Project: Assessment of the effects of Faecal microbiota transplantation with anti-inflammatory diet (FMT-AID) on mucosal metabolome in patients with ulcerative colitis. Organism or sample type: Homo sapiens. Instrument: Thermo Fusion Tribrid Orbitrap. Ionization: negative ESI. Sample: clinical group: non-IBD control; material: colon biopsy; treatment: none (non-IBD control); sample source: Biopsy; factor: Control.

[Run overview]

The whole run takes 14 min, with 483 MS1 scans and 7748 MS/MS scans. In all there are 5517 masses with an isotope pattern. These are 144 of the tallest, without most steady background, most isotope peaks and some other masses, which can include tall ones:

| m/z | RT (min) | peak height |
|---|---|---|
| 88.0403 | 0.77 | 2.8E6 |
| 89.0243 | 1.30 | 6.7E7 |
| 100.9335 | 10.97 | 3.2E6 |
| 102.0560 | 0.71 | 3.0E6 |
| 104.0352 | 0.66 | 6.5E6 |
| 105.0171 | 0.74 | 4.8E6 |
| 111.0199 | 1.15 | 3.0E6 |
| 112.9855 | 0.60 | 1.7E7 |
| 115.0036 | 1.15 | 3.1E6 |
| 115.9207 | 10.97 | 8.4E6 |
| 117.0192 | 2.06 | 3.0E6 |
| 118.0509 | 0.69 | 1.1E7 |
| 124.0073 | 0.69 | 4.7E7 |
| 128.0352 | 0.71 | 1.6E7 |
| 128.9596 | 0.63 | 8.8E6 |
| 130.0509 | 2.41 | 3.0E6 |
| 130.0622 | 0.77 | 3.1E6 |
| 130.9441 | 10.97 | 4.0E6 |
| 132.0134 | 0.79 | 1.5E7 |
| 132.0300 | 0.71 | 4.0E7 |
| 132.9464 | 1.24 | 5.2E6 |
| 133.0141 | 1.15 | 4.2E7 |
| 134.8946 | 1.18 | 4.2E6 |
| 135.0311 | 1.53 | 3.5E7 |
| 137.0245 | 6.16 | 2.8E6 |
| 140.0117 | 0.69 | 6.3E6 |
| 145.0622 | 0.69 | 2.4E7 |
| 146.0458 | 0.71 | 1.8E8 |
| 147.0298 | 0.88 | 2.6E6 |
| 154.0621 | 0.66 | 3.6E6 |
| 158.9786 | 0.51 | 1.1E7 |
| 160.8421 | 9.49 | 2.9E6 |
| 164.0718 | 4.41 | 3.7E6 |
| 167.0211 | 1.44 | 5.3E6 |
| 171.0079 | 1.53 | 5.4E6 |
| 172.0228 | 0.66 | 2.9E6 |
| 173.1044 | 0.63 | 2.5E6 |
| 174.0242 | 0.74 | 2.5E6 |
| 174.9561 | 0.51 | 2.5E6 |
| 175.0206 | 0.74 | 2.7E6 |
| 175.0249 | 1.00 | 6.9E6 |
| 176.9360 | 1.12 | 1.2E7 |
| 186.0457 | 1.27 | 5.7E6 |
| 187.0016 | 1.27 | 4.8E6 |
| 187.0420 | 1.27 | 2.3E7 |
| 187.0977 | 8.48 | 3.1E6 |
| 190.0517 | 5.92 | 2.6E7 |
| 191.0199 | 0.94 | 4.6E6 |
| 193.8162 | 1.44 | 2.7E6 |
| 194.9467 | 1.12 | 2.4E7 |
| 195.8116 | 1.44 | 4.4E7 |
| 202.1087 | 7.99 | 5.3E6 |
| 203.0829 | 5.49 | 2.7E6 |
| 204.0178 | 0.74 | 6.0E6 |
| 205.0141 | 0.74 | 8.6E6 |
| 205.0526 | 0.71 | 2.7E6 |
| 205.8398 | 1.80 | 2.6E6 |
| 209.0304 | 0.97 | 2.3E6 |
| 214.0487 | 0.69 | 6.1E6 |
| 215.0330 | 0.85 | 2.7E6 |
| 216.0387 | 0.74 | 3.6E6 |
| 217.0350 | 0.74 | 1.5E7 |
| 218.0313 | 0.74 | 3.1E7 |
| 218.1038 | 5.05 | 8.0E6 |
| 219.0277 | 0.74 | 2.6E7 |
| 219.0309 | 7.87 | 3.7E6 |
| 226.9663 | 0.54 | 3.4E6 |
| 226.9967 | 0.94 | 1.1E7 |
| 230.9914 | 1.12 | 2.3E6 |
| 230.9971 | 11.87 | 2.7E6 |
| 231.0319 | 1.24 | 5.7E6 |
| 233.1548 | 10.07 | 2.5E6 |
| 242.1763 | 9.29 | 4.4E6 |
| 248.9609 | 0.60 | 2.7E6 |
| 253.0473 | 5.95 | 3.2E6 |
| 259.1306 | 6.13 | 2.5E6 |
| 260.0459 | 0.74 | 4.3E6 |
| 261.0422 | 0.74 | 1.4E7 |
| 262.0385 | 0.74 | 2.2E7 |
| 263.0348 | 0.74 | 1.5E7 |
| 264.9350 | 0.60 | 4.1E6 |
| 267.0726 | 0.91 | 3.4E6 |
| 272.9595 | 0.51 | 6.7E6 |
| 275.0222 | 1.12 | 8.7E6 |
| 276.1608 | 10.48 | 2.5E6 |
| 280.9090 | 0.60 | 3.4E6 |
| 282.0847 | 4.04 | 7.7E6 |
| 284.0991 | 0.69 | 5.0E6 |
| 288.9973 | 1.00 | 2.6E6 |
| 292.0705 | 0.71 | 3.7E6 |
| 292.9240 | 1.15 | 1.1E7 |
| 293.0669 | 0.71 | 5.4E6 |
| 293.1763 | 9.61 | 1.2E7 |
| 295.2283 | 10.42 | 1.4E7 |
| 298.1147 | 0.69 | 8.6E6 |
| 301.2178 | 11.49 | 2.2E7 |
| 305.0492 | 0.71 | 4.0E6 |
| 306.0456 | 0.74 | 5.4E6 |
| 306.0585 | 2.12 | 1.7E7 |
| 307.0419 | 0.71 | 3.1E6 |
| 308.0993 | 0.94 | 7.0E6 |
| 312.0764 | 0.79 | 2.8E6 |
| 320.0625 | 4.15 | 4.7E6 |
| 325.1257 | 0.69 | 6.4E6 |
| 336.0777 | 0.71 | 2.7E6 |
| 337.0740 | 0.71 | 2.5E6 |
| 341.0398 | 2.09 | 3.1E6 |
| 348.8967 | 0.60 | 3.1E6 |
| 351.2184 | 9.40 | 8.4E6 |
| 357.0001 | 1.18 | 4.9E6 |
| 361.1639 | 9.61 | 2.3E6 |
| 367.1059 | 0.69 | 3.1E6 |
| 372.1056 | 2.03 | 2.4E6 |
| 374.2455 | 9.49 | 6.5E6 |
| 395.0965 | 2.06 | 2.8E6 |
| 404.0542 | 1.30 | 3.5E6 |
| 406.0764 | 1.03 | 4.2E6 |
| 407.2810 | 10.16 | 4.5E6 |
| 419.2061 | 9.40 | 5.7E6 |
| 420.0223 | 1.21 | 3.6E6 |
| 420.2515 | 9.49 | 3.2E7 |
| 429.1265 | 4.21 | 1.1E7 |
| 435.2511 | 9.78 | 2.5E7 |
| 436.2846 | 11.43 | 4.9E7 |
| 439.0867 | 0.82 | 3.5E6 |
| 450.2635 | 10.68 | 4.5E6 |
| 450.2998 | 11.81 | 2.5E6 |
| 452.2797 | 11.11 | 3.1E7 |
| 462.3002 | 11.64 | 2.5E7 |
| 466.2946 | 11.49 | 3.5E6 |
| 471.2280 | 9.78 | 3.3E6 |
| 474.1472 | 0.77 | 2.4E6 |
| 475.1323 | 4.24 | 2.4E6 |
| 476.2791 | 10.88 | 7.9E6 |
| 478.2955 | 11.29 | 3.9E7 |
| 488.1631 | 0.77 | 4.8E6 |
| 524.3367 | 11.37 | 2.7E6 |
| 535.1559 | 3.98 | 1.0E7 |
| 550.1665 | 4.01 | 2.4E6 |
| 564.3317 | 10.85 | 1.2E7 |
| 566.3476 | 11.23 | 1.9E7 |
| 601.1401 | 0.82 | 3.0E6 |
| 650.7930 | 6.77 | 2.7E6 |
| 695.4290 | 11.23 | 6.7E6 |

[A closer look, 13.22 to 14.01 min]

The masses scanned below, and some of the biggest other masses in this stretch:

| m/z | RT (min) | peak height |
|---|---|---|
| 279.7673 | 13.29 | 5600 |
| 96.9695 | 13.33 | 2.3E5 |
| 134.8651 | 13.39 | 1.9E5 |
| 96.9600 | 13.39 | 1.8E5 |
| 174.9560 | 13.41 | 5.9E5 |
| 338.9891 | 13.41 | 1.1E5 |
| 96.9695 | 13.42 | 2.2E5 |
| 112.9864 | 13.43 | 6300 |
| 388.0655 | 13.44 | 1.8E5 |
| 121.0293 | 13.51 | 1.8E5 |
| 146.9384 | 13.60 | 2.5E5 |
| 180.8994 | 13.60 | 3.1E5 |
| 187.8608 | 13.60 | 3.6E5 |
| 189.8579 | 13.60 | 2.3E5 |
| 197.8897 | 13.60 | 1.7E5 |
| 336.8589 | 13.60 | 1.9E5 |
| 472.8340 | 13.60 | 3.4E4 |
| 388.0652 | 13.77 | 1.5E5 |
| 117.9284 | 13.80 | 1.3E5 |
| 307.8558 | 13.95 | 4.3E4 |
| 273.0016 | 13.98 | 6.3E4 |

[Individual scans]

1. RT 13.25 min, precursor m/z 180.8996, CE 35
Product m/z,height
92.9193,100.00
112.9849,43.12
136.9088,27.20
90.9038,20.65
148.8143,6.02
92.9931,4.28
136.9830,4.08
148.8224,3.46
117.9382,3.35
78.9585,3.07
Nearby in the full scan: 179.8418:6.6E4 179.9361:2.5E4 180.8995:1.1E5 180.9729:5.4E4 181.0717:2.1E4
Likely inorganic or metal-containing ion.

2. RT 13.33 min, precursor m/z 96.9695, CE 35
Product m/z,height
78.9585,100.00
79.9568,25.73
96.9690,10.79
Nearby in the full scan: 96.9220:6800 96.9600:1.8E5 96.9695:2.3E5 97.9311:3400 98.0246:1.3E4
Composition H2O4P-; not identified further. May be an in-source fragment.

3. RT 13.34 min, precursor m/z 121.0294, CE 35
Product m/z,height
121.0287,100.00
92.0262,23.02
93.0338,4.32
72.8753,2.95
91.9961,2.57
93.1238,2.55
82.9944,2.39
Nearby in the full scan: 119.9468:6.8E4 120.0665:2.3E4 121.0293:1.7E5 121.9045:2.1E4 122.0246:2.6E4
Likely formula C7H6O2 ([M-H]-, ion C7H5O2-). Likely class: Organooxygen compounds.
Candidates for C7H6O2 [M-H]-, with the chance of each:
- 4-hydroxybenzaldehyde, O=Cc1ccc(O)cc1 0.49
- 3-Hydroxybenzaldehyde, O=Cc1cccc(O)c1 0.06
- 2-Hydroxybenzaldehyde, O=Cc1ccccc1O 0.04
- other 0.41

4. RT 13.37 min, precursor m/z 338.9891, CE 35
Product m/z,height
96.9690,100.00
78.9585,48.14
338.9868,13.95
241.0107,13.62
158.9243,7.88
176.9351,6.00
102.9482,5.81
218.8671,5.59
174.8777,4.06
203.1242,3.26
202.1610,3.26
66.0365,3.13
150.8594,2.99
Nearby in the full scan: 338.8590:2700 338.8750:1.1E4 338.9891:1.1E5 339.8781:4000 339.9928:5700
Likely formula C6H14O12P2 ([M-H]-, ion C6H13O12P2-).

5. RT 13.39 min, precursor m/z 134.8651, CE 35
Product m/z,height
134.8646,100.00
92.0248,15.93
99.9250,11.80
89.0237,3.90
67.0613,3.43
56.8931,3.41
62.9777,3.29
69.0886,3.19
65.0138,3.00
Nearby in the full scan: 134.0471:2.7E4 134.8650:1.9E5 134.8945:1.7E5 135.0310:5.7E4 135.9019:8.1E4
Likely inorganic or metal-containing ion. A better scan would help confirm this. The spectrum may be mixed.

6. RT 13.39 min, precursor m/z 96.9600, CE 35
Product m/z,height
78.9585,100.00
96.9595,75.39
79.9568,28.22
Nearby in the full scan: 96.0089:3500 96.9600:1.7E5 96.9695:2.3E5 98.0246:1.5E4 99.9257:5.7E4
Likely inorganic or metal-containing ion. The spectrum may be mixed.

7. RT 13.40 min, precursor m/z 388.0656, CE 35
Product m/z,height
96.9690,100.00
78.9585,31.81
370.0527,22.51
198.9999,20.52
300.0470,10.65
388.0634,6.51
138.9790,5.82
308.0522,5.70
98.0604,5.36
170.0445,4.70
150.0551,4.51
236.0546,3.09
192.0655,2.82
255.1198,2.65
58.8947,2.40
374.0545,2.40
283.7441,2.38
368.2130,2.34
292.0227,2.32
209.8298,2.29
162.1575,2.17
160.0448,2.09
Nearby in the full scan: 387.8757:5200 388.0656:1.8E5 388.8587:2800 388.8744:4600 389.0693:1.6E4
Composition C11H19NO12P-; not identified further.

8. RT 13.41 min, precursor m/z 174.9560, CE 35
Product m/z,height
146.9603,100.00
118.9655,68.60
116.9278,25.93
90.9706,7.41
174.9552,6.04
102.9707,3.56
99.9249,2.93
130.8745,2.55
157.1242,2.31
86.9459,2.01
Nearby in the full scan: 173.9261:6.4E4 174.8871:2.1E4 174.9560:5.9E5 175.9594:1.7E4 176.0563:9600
Likely calcium adduct ion: CaC3H3O6-.

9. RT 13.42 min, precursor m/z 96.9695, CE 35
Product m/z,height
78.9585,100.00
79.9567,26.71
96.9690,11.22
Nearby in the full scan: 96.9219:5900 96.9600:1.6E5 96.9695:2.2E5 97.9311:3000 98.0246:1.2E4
Composition H2O4P-; not identified further. May be an in-source fragment.

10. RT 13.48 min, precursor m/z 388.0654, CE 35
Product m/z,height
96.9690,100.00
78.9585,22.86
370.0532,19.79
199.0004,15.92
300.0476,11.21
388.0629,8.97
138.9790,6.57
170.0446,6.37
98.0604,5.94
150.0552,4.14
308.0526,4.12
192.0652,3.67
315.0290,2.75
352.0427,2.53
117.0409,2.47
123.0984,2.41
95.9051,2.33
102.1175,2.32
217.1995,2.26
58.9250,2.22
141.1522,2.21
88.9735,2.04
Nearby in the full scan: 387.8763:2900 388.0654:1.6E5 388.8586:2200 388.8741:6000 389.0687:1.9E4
Composition C11H19NO12P-; not identified further. Likely class: Organooxygen compounds.

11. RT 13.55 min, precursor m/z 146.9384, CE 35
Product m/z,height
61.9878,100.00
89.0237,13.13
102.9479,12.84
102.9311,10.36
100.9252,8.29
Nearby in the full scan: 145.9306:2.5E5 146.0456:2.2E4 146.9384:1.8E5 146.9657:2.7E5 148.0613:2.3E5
Unknown. The spectrum may be mixed.

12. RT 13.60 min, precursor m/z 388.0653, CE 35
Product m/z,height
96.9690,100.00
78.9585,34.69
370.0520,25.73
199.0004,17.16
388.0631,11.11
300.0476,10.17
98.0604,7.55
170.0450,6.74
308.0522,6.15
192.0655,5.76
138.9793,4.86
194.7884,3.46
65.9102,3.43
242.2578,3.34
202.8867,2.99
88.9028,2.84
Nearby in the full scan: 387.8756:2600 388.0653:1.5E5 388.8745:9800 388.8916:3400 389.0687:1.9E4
Composition C11H19NO12P-; not identified further.

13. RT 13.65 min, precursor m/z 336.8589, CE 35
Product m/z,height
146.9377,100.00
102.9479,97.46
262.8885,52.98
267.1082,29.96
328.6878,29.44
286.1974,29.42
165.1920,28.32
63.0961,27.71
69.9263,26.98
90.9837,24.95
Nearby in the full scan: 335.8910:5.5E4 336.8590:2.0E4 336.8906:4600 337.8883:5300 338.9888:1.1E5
Likely inorganic or metal-containing ion.

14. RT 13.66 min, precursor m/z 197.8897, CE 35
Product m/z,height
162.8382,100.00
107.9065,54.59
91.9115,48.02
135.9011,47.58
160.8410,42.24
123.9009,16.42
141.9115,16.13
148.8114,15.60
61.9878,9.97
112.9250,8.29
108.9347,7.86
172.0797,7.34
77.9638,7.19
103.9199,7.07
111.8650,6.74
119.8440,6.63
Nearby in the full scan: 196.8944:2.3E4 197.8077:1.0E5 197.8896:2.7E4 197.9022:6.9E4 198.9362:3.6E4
Likely inorganic or metal-containing ion. The spectrum may be mixed.

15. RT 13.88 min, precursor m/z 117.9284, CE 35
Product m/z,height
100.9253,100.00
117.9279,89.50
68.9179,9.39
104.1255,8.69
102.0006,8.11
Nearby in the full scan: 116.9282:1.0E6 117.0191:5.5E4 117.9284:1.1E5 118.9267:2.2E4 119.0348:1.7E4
Likely inorganic or metal-containing ion.

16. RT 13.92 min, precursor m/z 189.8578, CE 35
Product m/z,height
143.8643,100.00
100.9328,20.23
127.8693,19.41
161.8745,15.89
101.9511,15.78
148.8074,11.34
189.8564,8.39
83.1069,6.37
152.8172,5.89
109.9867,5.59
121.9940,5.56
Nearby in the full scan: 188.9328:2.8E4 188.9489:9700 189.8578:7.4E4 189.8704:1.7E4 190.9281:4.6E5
Likely inorganic or metal-containing ion.

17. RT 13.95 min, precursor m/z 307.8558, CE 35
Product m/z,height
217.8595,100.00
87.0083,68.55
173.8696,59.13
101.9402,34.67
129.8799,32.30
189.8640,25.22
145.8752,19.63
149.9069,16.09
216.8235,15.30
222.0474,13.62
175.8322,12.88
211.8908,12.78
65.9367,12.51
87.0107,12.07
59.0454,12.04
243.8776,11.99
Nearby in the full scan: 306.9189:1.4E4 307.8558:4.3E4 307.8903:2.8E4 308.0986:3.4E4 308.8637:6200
Likely inorganic or metal-containing ion. The spectrum may be mixed.

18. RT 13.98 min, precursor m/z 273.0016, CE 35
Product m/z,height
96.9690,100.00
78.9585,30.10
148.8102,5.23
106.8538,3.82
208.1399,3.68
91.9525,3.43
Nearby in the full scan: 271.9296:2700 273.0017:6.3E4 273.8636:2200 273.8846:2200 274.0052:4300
Losses from the precursor: C6H8O6 to 96.9690. Ion formula probably C6H10O10P-.
Candidates for C6H11O10P [M-H]-, with the chance of each:
- glucuronic acid 1-phosphate, O=C(O)C1OC(OP(=O)(O)O)C(O)C(O)C1O 0.22
- 4,5,6-trihydroxy-2-oxo-3-phosphonooxyhexanoic acid, O=C(O)C(=O)C(OP(=O)(O)O)C(O)C(O)CO 0.05
- other 0.73

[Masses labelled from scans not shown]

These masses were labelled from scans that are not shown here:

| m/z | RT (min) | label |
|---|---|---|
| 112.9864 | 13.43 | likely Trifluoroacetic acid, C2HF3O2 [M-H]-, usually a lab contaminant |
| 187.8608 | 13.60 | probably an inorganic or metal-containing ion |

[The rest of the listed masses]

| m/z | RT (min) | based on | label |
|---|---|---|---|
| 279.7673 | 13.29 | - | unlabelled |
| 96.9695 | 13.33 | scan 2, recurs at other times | probably H2O4P- (perhaps background, or a peak's tail) |
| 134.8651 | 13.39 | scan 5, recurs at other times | probably an inorganic or metal-containing ion (perhaps background, or a peak's tail) |
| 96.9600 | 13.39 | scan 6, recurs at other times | probably an inorganic or metal-containing ion (perhaps background, or a peak's tail) |
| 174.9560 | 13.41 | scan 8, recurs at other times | probably a calcium adduct ion (perhaps background, or a peak's tail) |
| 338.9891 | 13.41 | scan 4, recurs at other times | probably C6H14O12P2 [M-H]- (perhaps background, or a peak's tail) |
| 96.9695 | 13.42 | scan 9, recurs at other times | probably H2O4P- (perhaps background, or a peak's tail) |
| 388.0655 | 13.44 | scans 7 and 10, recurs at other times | C11H19NO12P- (perhaps background, or a peak's tail) |
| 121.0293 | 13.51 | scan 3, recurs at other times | probably C7H6O2 [M-H]- (perhaps background, or a peak's tail) |
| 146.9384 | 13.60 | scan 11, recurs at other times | unlabelled (perhaps background, or a peak's tail) |
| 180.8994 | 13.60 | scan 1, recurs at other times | probably an inorganic or metal-containing ion (perhaps background, or a peak's tail) |
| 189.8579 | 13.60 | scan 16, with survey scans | probably an isotope peak of 187.8608 |
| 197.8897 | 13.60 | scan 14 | probably an inorganic or metal-containing ion |
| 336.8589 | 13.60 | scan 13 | probably an inorganic or metal-containing ion |
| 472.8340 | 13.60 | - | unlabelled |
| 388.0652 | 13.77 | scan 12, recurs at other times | C11H19NO12P- (perhaps background, or a peak's tail) |
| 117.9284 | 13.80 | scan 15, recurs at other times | probably an inorganic or metal-containing ion (perhaps background, or a peak's tail) |
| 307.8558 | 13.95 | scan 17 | probably an inorganic or metal-containing ion |
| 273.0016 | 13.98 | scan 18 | tentatively C6H10O10P- |